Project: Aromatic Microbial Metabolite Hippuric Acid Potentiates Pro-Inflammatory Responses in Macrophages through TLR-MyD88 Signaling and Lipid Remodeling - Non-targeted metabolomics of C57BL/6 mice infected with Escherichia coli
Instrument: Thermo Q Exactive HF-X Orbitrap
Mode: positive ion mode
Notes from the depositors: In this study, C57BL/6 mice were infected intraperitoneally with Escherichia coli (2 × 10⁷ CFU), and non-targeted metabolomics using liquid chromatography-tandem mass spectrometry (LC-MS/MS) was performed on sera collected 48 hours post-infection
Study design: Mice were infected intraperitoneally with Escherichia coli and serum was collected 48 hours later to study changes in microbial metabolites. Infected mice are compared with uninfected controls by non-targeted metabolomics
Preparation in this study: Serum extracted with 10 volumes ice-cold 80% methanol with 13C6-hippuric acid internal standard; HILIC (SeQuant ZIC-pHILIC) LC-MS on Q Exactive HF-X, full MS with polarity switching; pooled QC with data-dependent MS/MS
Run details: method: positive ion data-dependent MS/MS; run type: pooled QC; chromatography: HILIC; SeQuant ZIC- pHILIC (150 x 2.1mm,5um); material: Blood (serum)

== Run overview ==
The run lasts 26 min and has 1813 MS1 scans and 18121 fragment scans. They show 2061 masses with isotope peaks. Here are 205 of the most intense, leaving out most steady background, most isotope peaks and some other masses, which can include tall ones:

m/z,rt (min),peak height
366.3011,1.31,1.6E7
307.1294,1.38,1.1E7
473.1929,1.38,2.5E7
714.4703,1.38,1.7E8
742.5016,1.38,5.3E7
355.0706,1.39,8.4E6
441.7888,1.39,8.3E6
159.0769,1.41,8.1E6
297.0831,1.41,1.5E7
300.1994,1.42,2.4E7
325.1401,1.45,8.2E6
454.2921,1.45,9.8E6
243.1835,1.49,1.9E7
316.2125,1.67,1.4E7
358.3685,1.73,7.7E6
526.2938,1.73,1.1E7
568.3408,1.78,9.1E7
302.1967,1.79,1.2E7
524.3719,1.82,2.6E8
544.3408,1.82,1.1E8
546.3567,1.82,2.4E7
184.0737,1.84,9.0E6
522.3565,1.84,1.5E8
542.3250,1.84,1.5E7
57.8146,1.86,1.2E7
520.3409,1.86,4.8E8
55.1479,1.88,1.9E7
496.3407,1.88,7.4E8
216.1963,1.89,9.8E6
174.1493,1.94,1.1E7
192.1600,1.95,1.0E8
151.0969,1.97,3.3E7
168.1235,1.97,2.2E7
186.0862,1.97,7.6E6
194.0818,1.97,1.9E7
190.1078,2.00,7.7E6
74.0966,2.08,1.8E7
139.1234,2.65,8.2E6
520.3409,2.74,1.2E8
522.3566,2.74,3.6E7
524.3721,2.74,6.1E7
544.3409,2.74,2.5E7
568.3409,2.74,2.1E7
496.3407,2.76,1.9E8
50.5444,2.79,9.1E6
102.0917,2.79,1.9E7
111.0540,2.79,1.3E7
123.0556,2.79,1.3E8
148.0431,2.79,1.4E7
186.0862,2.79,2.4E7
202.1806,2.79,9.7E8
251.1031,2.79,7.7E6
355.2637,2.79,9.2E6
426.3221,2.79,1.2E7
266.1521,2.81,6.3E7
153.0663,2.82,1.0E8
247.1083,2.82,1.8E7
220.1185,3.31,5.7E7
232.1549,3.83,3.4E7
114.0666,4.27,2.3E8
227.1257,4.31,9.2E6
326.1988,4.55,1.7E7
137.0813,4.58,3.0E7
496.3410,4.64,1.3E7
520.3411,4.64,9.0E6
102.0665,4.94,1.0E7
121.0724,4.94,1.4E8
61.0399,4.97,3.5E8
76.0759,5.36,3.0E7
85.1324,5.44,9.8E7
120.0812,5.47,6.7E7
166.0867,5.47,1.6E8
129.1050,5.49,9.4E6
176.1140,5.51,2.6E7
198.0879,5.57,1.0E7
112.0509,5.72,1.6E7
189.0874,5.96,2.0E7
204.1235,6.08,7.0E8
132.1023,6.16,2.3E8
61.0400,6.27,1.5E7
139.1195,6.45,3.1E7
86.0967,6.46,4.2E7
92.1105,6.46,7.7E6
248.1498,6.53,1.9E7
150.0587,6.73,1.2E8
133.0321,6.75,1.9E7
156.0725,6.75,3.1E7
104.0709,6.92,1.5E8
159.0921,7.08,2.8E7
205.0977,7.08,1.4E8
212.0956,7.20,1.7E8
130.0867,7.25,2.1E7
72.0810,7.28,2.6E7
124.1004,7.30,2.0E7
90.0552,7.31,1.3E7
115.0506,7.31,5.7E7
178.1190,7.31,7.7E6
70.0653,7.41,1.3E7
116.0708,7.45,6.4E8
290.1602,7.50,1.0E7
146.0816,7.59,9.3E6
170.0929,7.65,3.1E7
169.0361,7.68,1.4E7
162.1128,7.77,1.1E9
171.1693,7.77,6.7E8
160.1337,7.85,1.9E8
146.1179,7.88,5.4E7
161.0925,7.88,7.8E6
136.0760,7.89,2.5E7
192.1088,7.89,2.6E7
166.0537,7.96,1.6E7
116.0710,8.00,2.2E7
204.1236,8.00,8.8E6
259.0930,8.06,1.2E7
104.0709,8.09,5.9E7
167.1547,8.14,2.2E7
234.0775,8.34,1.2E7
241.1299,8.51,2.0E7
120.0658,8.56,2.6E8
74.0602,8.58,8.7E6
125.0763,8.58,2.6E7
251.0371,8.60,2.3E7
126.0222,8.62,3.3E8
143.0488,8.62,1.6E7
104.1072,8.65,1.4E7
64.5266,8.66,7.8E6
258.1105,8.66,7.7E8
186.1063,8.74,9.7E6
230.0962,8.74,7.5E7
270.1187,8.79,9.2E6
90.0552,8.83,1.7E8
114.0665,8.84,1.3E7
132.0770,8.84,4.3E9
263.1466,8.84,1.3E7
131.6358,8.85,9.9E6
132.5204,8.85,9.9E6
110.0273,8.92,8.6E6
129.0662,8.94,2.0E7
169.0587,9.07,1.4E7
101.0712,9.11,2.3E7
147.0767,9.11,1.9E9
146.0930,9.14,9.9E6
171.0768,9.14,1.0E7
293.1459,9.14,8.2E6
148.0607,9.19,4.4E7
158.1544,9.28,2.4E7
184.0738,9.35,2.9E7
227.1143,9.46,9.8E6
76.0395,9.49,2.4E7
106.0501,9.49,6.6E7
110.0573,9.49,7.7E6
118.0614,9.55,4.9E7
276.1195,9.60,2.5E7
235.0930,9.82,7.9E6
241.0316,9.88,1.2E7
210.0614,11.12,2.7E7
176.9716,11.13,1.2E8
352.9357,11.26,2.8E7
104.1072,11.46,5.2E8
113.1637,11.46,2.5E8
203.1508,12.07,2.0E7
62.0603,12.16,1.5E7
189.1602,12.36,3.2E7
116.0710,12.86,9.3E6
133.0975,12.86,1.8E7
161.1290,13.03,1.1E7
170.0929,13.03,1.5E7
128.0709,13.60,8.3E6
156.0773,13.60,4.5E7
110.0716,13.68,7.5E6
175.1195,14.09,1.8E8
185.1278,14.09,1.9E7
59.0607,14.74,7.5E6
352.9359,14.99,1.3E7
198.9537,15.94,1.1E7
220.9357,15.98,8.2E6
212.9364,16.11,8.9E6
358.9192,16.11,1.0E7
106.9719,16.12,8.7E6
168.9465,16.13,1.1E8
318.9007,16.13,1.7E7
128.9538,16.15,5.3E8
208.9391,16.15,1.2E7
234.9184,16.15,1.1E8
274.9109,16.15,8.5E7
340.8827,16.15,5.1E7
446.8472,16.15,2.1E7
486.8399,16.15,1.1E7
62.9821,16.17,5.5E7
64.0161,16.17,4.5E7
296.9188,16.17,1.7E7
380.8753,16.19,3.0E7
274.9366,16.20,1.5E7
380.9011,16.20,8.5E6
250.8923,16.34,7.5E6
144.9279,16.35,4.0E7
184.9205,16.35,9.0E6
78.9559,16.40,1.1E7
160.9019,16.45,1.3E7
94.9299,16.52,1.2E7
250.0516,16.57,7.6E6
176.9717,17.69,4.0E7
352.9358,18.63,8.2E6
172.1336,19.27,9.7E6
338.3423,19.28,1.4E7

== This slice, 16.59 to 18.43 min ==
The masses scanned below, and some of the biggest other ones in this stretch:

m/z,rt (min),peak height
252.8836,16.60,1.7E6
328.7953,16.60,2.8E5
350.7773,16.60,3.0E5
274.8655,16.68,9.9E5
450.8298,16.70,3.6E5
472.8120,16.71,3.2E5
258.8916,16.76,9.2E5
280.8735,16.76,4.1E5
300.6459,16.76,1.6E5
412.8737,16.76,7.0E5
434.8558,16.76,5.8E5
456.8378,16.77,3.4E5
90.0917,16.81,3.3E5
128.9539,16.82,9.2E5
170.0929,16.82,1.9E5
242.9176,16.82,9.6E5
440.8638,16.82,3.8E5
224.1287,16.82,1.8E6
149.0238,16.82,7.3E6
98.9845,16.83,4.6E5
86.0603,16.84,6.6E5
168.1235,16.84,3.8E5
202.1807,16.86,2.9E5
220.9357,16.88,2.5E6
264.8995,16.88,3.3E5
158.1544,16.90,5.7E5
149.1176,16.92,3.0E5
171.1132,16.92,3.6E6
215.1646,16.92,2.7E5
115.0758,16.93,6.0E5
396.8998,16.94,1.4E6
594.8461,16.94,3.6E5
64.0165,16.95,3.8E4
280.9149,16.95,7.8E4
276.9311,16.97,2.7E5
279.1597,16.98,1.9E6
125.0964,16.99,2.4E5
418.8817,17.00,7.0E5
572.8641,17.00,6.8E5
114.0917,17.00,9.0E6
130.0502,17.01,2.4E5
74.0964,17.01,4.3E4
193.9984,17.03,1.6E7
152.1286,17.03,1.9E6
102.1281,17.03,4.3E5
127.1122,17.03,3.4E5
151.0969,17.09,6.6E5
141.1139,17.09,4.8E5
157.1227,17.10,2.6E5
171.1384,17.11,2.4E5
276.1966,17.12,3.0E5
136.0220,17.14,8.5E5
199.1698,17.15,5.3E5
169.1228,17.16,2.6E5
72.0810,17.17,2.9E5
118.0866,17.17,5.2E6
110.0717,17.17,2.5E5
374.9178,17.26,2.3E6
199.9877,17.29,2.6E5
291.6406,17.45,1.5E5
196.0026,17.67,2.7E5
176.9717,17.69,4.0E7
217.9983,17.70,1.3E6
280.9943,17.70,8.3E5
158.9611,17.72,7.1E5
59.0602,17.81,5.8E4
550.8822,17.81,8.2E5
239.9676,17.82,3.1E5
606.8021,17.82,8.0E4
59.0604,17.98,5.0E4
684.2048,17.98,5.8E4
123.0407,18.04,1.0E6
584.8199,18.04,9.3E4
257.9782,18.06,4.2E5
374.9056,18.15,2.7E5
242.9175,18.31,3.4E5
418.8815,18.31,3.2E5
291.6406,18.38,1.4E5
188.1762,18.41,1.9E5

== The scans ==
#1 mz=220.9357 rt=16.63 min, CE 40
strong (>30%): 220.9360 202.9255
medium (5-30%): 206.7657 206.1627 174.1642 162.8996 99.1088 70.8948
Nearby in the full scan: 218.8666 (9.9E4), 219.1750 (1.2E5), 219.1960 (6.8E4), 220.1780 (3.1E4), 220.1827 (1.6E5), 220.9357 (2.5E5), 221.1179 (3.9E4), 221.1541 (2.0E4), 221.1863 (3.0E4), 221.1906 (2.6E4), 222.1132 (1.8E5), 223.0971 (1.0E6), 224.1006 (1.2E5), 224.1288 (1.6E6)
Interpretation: Reads as inorganic or metal-containing ion.

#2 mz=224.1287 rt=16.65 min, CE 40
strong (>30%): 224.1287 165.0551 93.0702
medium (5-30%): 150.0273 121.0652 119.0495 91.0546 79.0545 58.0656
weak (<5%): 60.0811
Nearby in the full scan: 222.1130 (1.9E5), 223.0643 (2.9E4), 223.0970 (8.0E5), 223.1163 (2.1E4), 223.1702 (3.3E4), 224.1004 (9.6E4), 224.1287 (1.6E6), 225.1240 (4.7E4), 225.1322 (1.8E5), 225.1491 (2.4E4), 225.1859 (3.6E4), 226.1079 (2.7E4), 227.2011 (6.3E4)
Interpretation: Composition C12H18NO3+; not identified further.
Structure candidates for C12H18NO3 [M]+, most likely first:
  tyrosine betaine, C[N+](C)(C)C(Cc1ccc(O)cc1)C(=O)O (0.10)
  C[N+](C)(C)CC(OC(=O)O)c1ccccc1 (in silico) (0.05)
  not listed (0.85)
Peak assignments:
  m/z 58.0656 C3H8N+
  m/z 60.0811 C3H10N+
  m/z 79.0545 C6H7+
  m/z 91.0546 C7H7+
  m/z 93.0702 C7H9+
  m/z 119.0495 C8H7O+
  m/z 121.0652 C8H9O+
  m/z 165.0551 C9H9O3+
  m/z 224.1287 C12H18NO3+ (precursor)

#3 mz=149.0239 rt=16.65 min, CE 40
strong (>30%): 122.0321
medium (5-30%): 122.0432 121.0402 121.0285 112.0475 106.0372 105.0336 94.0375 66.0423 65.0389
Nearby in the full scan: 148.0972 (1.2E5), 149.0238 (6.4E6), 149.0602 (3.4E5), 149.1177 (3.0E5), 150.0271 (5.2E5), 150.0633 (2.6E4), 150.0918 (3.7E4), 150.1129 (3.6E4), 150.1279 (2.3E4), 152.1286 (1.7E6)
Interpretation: Ion formula probably C8H5O3+. Some main peaks are unassigned, so the spectrum may be mixed.

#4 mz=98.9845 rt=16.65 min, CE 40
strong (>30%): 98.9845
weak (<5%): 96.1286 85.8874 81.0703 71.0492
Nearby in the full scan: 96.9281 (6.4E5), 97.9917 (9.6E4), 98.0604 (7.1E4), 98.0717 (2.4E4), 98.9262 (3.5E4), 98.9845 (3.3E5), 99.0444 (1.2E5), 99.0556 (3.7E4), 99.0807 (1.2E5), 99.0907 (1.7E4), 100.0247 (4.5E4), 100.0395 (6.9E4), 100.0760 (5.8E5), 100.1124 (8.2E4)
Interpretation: Ion formula probably H4O4P+. May be an in-source fragment.

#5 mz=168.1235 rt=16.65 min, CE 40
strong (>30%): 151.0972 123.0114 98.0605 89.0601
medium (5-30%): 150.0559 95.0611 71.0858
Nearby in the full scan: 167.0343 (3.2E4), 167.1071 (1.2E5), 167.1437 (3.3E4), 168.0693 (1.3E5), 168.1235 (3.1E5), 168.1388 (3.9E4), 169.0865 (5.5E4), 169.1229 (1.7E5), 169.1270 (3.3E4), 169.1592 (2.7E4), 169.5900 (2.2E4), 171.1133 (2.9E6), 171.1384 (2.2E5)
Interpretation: Composition C6H18NO4+; not identified further. Class: Organooxygen compounds.
Peak assignments:
  m/z 71.0858 C5H11+
  m/z 89.0601 C4H9O2+
  m/z 151.0972 C6H15O4+

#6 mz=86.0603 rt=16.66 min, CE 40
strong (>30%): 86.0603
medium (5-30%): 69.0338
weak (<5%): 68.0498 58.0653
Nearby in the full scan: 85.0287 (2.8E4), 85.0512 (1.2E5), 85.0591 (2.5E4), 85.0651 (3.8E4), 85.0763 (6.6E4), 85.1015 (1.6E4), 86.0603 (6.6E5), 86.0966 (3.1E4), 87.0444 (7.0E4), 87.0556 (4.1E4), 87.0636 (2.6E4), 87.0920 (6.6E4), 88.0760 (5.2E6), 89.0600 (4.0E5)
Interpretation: Tentatively 2-Pyrrolidinone, OC1=NCCC1 or a related isomer (C4H7NO, [M+H]+).
Structure candidates, most likely first:
  2-Pyrrolidinone, OC1=NCCC1 as [M+H]+ (0.33)
  gamma-Aminobutyric acid, NCCCC(=O)O as [M+H-H2O]+ (0.05)
  not listed (0.62)
Peak assignments:
  m/z 58.0653 C3H8N+
  m/z 68.0498 C4H6N+
  m/z 69.0338 C4H5O+
  m/z 86.0603 C4H8NO+ (precursor)

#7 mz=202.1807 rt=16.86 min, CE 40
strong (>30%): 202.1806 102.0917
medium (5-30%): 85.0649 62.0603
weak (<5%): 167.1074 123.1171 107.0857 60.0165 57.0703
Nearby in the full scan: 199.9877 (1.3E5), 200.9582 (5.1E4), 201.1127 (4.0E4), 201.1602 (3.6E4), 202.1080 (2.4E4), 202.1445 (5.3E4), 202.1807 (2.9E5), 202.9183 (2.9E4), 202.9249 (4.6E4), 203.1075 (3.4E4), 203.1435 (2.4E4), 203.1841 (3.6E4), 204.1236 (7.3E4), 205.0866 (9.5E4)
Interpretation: Tentatively 4-Hydroxy-1-(2-hydroxyethyl)-2,2,6,6-tetramethylpiperidine, CC1(C)CC(O)CC(C)(C)N1CCO or a related isomer (C11H23NO2, [M+H]+). Class: Piperidines.
Structure candidates for C11H23NO2 [M+H]+, most likely first:
  4-Hydroxy-1-(2-hydroxyethyl)-2,2,6,6-tetramethylpiperidine, CC1(C)CC(O)CC(C)(C)N1CCO (0.39)
  1-(2-hydroxyethyl)-2,2,5,6-tetramethylpiperidin-4-ol, CC1C(O)CC(C)(C)N(CCO)C1C (0.04)
  1-(2-hydroxyethyl)-2,2,5,5-tetramethylpiperidin-4-ol, CC1(C)CN(CCO)C(C)(C)CC1O (0.04)
  not listed (0.53)
Peak assignments:
  m/z 57.0703 C4H9+
  m/z 62.0603 C2H8NO+
  m/z 85.0649 C5H9O+
  m/z 102.0917 C5H12NO+
  m/z 107.0857 C8H11+
  m/z 123.1171 C9H15+
  m/z 202.1806 C11H24NO2+ (precursor)

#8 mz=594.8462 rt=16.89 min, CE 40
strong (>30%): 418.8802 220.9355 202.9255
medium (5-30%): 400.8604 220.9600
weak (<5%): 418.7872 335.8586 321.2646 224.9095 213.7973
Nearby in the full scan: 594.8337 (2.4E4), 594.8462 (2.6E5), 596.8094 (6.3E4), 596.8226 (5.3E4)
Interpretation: Reads as inorganic or metal-containing ion.

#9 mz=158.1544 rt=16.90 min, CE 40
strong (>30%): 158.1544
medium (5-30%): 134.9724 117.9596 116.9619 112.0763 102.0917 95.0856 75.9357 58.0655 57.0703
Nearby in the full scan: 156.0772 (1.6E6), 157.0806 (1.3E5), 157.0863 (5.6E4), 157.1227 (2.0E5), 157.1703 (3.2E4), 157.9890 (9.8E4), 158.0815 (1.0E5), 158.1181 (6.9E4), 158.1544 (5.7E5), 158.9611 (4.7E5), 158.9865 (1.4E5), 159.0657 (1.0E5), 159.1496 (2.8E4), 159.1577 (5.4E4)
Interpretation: Ion formula probably C9H20NO+.

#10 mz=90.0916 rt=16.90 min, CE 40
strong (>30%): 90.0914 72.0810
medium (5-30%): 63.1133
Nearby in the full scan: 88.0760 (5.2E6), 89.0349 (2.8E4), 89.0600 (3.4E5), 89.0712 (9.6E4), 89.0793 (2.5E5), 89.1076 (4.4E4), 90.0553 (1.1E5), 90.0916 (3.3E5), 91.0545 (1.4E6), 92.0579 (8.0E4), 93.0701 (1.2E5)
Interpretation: Ion C4H12NO+, likely [M+H]+ of C4H11NO; structure open. This scan alone may not settle the call.
Structure candidates for C4H11NO [M+H]+, most likely first:
  Dimethylethanolamine, CN(C)CCO (0.37)
  2-(ethylamino)ethanol, CCNCCO (0.09)
  N-methylpropan-1-amine oxide, CCC[NH+](C)[O-] (0.05)
  not listed (0.49)
Peak assignments:
  m/z 72.0810 C4H10N+
  m/z 90.0914 C4H12NO+ (precursor)

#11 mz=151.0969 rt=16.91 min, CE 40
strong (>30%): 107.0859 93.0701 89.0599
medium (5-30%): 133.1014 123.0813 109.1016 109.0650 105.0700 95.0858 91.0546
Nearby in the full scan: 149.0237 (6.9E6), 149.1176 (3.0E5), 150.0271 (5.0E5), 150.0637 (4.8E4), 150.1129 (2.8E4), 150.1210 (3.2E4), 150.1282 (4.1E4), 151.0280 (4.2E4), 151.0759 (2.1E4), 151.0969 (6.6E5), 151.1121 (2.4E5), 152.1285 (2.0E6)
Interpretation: Ion C6H15O4+, likely [M+H]+ of C6H14O4; structure open.

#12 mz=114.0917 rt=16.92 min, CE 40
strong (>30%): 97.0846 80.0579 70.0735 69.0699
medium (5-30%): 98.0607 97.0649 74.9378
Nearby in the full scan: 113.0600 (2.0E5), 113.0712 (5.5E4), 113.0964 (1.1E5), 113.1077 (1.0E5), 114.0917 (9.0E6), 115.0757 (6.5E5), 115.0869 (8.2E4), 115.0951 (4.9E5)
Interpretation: Ion C6H12NO+, likely [M+H]+ of C6H11NO; structure open. Some main peaks are unassigned, so the spectrum may be mixed.

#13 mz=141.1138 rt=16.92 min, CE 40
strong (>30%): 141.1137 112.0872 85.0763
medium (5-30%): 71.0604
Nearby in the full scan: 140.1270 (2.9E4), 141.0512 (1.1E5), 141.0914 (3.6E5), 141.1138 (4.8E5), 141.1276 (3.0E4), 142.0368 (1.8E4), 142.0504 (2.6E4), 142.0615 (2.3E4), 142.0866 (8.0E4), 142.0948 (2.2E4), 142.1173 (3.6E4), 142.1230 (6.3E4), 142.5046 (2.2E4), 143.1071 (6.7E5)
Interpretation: [M+H]+ of C6H12N4; probably Methenamine, C1N2CN3CN1CN(C2)C3 or a near isomer. The spectrum may be mixed.
Structure candidates for C6H12N4 [M+H]+, most likely first:
  Methenamine, C1N2CN3CN1CN(C2)C3 (0.38)
  1,3,5-triazatricyclo[3.3.1.03,7]nonan-7-amine, NC12CN3CN(CN1C3)C2 (0.03)
  not listed (0.59)
Peak assignments:
  m/z 71.0604 C3H7N2+
  m/z 85.0763 C4H9N2+
  m/z 112.0872 C5H10N3+
  m/z 141.1137 C6H13N4+ (precursor)

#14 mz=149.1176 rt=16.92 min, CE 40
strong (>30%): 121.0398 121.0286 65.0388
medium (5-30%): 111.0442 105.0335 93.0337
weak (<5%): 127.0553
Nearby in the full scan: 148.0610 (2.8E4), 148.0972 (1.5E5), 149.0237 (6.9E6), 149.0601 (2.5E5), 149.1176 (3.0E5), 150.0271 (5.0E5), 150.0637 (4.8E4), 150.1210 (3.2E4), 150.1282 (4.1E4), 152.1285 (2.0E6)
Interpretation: Ion formula probably C7H17O3+. The spectrum may be mixed.

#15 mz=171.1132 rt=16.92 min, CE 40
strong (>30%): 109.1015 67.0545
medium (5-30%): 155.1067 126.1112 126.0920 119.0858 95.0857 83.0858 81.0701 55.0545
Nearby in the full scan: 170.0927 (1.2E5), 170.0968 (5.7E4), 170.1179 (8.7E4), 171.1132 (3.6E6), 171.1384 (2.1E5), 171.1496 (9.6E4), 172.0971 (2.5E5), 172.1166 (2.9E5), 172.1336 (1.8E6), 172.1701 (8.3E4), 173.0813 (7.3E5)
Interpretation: Composition C8H15N2O2+; not identified further.

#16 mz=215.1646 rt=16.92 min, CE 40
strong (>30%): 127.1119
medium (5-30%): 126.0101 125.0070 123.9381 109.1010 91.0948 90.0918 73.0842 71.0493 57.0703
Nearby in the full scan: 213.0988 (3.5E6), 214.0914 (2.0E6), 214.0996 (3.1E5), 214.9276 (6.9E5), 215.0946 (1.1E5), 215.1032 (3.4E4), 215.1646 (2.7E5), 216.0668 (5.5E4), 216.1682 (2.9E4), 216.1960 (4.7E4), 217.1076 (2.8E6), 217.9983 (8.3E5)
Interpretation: Ion formula probably C12H23O3+. This spectrum alone may not be enough to confirm it. The spectrum may be mixed.

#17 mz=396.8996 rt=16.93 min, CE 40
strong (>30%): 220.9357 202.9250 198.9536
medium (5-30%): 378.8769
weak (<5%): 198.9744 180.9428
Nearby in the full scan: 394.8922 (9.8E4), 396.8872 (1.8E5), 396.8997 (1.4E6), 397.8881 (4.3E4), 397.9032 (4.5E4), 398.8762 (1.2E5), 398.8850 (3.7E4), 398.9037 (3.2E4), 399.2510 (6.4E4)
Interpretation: Reads as inorganic or metal-containing ion.

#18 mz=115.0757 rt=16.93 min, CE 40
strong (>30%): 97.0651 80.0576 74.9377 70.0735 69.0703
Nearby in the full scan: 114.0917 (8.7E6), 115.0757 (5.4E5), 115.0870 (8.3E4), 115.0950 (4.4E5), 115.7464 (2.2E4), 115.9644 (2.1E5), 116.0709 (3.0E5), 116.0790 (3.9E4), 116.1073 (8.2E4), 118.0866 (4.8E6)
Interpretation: Ion C6H11O2+, likely [M+H]+ of C6H10O2; structure open. The spectrum may be mixed.

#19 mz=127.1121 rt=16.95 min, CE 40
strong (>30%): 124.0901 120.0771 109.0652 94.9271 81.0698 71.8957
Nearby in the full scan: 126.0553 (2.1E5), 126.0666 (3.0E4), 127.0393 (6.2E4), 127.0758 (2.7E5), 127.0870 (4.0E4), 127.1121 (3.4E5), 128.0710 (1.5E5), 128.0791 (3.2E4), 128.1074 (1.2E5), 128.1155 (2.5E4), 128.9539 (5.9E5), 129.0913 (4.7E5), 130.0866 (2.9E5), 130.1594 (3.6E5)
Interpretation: Composition C8H15O+; not identified further. The spectrum may be mixed.

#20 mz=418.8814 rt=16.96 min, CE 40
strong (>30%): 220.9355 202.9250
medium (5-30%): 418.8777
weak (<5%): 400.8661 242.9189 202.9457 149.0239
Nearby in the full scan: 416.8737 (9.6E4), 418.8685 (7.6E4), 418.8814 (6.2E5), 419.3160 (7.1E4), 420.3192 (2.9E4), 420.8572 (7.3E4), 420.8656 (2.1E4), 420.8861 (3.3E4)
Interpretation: Reads as inorganic or metal-containing ion.

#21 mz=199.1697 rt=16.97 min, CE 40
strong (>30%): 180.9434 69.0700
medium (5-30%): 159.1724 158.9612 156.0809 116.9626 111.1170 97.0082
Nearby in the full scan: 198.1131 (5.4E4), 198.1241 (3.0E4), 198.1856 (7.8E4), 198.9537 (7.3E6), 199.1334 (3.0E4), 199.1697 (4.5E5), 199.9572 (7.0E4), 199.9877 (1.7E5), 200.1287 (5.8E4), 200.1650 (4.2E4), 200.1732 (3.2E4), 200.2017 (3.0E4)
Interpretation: Composition C12H23O2+; not identified further. The spectrum may be mixed.

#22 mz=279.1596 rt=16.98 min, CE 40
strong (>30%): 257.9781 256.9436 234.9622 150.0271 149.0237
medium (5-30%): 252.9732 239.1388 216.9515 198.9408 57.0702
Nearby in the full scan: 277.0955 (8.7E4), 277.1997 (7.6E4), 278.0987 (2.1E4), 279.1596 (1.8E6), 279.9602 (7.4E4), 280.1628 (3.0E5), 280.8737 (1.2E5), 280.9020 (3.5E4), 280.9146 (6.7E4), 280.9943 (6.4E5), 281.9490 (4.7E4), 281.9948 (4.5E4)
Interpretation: Composition C16H23O4+; not identified further. Some main peaks are unassigned, so the spectrum may be mixed.

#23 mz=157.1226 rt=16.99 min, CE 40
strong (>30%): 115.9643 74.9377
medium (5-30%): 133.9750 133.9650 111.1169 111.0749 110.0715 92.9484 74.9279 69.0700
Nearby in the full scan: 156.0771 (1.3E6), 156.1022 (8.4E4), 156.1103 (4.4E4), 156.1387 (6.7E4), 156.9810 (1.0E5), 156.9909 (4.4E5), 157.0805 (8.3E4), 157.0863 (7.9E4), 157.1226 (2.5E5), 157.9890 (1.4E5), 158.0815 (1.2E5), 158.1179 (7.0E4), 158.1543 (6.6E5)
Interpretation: Fragments with one fitting formula: 111.1169 C8H15+, 69.0700 C5H9+. No formula scored well. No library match. The spectrum may be mixed.

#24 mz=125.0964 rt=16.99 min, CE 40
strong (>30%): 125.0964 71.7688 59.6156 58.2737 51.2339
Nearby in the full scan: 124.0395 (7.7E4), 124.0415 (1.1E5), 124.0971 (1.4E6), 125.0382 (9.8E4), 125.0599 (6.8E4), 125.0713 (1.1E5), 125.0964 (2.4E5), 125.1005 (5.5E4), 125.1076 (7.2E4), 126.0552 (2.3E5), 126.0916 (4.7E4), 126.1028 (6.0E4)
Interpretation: Ion formula probably C8H13O+. This ion alone may not settle the call. The spectrum may be mixed.

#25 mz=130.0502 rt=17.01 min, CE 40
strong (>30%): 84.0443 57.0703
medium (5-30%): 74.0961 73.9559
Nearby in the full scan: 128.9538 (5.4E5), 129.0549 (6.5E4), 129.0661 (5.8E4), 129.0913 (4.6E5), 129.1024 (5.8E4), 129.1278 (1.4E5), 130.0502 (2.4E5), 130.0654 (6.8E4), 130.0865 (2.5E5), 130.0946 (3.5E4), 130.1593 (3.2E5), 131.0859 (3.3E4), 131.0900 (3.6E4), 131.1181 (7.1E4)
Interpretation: Composition C5H8NO3+; not identified further. The spectrum may be mixed.
Peak assignments:
  m/z 84.0443 C4H6NO+

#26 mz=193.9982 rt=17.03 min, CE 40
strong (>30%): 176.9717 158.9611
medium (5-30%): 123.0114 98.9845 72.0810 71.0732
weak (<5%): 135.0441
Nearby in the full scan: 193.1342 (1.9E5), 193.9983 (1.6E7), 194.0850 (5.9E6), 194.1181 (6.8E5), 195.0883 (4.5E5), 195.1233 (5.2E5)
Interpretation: [M+NH4]+ of CH6O6P2, probably Medronic acid, O=P(O)(O)CP(=O)(O)O. Class: Organic phosphonic acids and derivatives.
Structure candidates for CH6O6P2 [M+NH4]+, most likely first:
  Medronic acid, O=P(O)(O)CP(=O)(O)O (0.80)
  not listed (0.20)
Peak assignments:
  m/z 158.9611 CH5O5P2+
  m/z 176.9717 CH7O6P2+

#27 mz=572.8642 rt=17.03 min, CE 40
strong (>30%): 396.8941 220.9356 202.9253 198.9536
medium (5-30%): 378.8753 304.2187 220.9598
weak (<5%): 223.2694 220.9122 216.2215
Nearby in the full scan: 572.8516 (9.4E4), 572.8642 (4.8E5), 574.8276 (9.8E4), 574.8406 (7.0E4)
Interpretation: Reads as inorganic or metal-containing ion.

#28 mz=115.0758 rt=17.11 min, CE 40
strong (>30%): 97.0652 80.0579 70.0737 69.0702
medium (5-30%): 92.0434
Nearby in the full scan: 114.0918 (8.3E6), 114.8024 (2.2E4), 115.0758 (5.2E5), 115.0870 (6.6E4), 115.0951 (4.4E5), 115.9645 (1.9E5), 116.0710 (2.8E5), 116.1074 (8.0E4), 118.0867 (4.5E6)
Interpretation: Composition C6H11O2+; not identified further.
Structure candidates for C6H10O2 [M+H]+, most likely first:
  4-ethyl-4-methyloxetan-2-one, CCC1(C)CC(=O)O1 (0.27)
  5-Hexanolide, CC1CCCC(=O)O1 (0.08)
  Hexane-2,5-dione, CC(=O)CCC(C)=O (0.06)
  Gamma-Caprolactone, CCC1CCC(=O)O1 (0.05)
  not listed (0.54)
Peak assignments:
  m/z 69.0702 C5H9+
  m/z 97.0652 C6H9O+

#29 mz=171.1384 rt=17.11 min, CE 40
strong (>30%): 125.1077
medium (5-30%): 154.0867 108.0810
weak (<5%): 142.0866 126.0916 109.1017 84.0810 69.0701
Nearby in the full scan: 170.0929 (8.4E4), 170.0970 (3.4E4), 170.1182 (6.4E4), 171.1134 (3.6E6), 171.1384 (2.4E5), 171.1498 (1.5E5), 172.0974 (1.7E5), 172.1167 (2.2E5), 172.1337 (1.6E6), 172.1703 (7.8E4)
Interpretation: Ion formula probably C10H19O2+. The spectrum may be mixed.

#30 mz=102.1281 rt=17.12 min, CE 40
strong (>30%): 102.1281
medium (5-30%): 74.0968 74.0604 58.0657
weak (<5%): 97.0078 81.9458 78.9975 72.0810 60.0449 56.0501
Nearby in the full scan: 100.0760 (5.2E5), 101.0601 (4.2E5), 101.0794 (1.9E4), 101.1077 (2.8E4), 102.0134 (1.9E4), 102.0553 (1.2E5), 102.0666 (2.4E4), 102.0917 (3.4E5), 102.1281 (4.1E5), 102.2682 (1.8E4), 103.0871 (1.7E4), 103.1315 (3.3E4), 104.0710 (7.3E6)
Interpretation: Composition C6H16N+; not identified further. This scan alone may not settle the call. The spectrum may be mixed.

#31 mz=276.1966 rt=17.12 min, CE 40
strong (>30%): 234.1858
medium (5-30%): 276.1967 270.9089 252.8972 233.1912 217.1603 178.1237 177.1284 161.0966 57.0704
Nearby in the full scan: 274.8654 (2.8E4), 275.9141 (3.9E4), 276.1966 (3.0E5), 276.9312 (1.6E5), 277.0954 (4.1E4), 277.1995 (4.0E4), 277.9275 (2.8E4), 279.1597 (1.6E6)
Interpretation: Composition C17H26NO2+; not identified further.
Structure candidates for C17H25NO2 [M+H]+, most likely first:
  CC(C)(C)c1cc(C2CC(=O)N2)cc(C(C)(C)C)c1O (in silico) (0.10)
  3-(3,5-ditert-butyl-2-hydroxyphenyl)prop-2-enamide, CC(C)(C)c1cc(C=CC(N)=O)c(O)c(C(C)(C)C)c1 (0.03)
  not listed (0.87)
Peak assignments:
  m/z 57.0704 C4H9+
  m/z 161.0966 C11H13O+
  m/z 177.1284 C12H17O+
  m/z 178.1237 C11H16NO+
  m/z 233.1912 C16H25O+
  m/z 234.1858 C15H24NO+
  m/z 276.1967 C17H26NO2+ (precursor)

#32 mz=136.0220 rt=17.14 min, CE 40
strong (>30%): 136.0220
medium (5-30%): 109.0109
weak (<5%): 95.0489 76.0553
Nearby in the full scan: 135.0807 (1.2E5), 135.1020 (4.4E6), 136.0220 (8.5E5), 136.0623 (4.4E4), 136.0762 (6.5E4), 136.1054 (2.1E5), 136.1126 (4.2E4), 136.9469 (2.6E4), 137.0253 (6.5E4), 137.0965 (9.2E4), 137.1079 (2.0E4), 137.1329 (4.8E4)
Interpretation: Composition C7H6NS+; not identified further.
Peak assignments:
  m/z 109.0109 C6H5S+
  m/z 136.0220 C7H6NS+ (precursor)

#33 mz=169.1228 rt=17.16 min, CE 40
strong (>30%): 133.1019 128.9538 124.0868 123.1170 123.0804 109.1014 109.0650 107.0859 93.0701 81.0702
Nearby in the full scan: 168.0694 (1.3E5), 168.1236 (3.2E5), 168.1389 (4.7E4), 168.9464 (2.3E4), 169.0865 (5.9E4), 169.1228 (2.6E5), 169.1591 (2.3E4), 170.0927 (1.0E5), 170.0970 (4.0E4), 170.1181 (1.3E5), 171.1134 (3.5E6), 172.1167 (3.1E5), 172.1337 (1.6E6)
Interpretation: Ion C10H17O2+, likely [M+H]+ of C10H16O2; structure open.
Peak assignments:
  m/z 81.0702 C6H9+
  m/z 93.0701 C7H9+
  m/z 107.0859 C8H11+
  m/z 109.0650 C7H9O+
  m/z 109.1014 C8H13+
  m/z 123.0804 C8H11O+
  m/z 123.1170 C9H15+
  m/z 133.1019 C10H13+

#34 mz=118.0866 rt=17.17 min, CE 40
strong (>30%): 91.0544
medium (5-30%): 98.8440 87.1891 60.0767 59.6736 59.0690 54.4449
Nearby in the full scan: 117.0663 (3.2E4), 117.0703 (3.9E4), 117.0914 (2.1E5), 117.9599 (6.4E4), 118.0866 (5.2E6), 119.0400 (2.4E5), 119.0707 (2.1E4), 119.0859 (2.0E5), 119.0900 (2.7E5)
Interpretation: Ion formula probably C5H12NO2+. Some main peaks are unassigned, so the spectrum may be mixed.

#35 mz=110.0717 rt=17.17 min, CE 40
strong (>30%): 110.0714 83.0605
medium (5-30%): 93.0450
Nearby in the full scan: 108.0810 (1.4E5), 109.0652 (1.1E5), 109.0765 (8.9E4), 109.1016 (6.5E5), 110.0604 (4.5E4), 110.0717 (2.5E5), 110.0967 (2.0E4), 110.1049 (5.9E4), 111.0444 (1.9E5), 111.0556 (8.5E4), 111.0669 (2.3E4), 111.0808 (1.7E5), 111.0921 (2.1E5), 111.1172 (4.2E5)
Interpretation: Ion C5H8N3+, likely [M+H]+ of C5H7N3; structure open.
Peak assignments:
  m/z 83.0605 C4H7N2+
  m/z 93.0450 C5H5N2+
  m/z 110.0714 C5H8N3+ (precursor)

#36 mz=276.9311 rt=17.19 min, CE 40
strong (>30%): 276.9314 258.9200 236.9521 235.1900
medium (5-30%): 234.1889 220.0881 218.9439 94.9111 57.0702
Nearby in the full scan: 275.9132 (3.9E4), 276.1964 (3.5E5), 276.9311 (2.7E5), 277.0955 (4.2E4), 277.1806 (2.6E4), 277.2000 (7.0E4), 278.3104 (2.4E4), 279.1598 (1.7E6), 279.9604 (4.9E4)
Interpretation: Reads as inorganic or metal-containing ion.

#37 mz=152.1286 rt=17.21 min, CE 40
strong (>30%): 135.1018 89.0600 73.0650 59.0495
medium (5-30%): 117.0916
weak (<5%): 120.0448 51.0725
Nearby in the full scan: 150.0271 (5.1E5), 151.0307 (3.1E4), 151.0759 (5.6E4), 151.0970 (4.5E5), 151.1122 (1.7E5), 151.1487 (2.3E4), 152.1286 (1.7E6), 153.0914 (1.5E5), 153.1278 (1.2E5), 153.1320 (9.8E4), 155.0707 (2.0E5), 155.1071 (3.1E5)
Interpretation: Ion C6H18NO3+, likely [M+NH4]+ of C6H14O3; structure open.
Structure candidates for C6H14O3 [M+NH4]+, most likely first:
  2-(2-Ethoxyethoxy)ethanol, CCOCCOCCO (0.60)
  not listed (0.40)
Peak assignments:
  m/z 59.0495 C3H7O+
  m/z 73.0650 C4H9O+
  m/z 89.0600 C4H9O2+
  m/z 117.0916 C6H13O2+
  m/z 135.1018 C6H15O3+

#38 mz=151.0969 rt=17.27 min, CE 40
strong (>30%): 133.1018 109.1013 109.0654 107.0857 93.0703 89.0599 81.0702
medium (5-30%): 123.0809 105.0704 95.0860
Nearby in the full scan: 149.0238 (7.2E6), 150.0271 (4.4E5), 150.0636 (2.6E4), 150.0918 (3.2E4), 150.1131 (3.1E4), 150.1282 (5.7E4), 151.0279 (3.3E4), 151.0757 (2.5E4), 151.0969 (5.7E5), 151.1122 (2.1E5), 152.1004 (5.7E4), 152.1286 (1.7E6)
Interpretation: Ion C6H15O4+, likely [M+H]+ of C6H14O4; structure open.

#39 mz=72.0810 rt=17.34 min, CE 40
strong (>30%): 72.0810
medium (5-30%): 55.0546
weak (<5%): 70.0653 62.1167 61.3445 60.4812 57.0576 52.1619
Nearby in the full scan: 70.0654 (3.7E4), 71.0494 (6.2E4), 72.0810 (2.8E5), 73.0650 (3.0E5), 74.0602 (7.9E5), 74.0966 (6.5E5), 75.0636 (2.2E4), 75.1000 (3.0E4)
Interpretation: Ion C4H10N+, likely [M+H]+ of C4H9N; structure open.
Structure candidates for C4H9N [M+H]+, most likely first:
  Pyrrolidine, C1CCNC1 (0.20)
  N-methylprop-2-en-1-amine, C=CCNC (0.04)
  not listed (0.76)
Peak assignments:
  m/z 55.0546 C4H7+
  m/z 72.0810 C4H10N+ (precursor)

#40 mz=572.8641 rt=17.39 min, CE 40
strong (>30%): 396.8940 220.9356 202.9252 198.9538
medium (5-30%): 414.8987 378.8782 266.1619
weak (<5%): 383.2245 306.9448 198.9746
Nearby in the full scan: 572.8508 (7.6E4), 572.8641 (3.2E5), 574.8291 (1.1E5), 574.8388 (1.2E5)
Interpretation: Reads as inorganic or metal-containing ion.

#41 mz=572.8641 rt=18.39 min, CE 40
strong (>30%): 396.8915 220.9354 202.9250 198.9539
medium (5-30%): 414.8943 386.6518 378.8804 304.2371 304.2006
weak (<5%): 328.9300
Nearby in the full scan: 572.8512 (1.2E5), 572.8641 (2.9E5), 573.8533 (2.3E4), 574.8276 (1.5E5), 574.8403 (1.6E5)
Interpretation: Reads as inorganic or metal-containing ion.

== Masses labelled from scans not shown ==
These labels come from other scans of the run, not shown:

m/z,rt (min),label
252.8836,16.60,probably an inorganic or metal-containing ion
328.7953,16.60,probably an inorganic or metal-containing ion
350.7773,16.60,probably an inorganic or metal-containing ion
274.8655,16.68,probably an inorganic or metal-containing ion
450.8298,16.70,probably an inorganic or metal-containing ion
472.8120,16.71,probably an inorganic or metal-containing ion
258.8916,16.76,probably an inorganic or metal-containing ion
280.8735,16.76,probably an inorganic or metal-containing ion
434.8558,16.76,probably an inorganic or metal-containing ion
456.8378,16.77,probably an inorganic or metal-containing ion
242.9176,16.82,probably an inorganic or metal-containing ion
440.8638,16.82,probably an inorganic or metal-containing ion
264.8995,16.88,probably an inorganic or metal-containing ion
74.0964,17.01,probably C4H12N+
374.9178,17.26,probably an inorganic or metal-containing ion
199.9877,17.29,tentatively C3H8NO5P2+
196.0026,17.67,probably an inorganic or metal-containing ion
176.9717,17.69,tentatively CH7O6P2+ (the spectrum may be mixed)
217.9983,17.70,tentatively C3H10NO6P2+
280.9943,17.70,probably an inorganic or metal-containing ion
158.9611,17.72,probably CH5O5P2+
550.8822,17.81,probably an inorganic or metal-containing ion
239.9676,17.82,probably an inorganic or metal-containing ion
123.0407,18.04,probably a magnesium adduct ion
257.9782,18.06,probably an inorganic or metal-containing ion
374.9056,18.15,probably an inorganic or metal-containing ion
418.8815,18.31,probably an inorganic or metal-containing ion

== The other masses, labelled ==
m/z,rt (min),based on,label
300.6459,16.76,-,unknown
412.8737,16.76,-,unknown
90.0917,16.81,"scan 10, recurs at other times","probably C4H11NO [M+H]+ (perhaps background, or a peak's tail)"
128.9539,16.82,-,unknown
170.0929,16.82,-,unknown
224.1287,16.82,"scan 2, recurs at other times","C12H18NO3+ (perhaps background, or a peak's tail)"
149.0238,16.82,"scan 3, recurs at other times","tentatively C8H5O3+ (the spectrum may be mixed) (perhaps background, or a peak's tail)"
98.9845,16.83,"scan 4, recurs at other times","tentatively H4O4P+ (perhaps background, or a peak's tail)"
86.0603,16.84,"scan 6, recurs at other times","tentatively 2-Pyrrolidinone or an isomer, C4H7NO [M+H]+ (perhaps background, or a peak's tail)"
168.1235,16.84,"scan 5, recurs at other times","C6H18NO4+ (perhaps background, or a peak's tail)"
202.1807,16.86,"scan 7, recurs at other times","tentatively 4-Hydroxy-1-(2-hydroxyethyl)-2,2,6,6-tetramethylpiperidine or an isomer, C11H23NO2 [M+H]+, usually a lab contaminant (perhaps background, or a peak's tail)"
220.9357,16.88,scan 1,probably an inorganic or metal-containing ion
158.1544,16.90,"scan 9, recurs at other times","tentatively C9H20NO+ (perhaps background, or a peak's tail)"
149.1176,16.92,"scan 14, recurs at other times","tentatively C7H17O3+ (the spectrum may be mixed) (perhaps background, or a peak's tail)"
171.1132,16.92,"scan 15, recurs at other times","probably C8H15N2O2+ (perhaps background, or a peak's tail)"
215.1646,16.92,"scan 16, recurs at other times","tentatively C12H23O3+ (the spectrum may be mixed) (perhaps background, or a peak's tail)"
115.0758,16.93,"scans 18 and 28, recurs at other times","probably C6H10O2 [M+H]+ (the spectrum may be mixed) (perhaps background, or a peak's tail)"
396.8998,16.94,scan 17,probably an inorganic or metal-containing ion
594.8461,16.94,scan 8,probably an inorganic or metal-containing ion
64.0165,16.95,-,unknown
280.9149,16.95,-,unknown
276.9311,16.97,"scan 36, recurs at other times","probably an inorganic or metal-containing ion (perhaps background, or a peak's tail)"
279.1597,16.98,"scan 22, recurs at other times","probably C16H23O4+ (the spectrum may be mixed) (perhaps background, or a peak's tail)"
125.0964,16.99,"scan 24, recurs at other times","tentatively C8H13O+ (the spectrum may be mixed) (perhaps background, or a peak's tail)"
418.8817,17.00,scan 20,probably an inorganic or metal-containing ion
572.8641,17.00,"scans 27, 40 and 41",probably an inorganic or metal-containing ion
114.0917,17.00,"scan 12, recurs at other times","probably C6H11NO [M+H]+ (the spectrum may be mixed) (perhaps background, or a peak's tail)"
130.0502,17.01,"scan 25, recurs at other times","C5H8NO3+ (the spectrum may be mixed) (perhaps background, or a peak's tail)"
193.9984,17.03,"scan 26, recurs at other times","likely Medronic acid, CH6O6P2 [M+NH4]+ (perhaps background, or a peak's tail)"
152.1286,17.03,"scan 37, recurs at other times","probably C6H14O3 [M+NH4]+ (perhaps background, or a peak's tail)"
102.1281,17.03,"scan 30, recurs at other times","probably C6H16N+ (the spectrum may be mixed) (perhaps background, or a peak's tail)"
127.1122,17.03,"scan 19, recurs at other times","probably C8H15O+ (the spectrum may be mixed) (perhaps background, or a peak's tail)"
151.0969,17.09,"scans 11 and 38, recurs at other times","probably C6H14O4 [M+H]+ (perhaps background, or a peak's tail)"
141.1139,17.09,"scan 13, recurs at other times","likely Methenamine or an isomer, C6H12N4 [M+H]+ (the spectrum may be mixed), usually a lab contaminant (perhaps background, or a peak's tail)"
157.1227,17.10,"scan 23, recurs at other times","unknown (perhaps background, or a peak's tail)"
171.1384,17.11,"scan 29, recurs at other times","tentatively C10H19O2+ (the spectrum may be mixed) (perhaps background, or a peak's tail)"
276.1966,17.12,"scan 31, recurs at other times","C17H26NO2+ (perhaps background, or a peak's tail)"
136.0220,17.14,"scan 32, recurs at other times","C7H6NS+ (perhaps background, or a peak's tail)"
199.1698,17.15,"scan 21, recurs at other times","probably C12H23O2+ (the spectrum may be mixed) (perhaps background, or a peak's tail)"
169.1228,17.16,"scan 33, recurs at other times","probably C10H16O2 [M+H]+ (perhaps background, or a peak's tail)"
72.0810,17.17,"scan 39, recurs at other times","probably C4H9N [M+H]+ (perhaps background, or a peak's tail)"
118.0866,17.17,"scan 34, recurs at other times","tentatively C5H12NO2+ (the spectrum may be mixed) (perhaps background, or a peak's tail)"
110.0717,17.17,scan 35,probably C5H7N3 [M+H]+
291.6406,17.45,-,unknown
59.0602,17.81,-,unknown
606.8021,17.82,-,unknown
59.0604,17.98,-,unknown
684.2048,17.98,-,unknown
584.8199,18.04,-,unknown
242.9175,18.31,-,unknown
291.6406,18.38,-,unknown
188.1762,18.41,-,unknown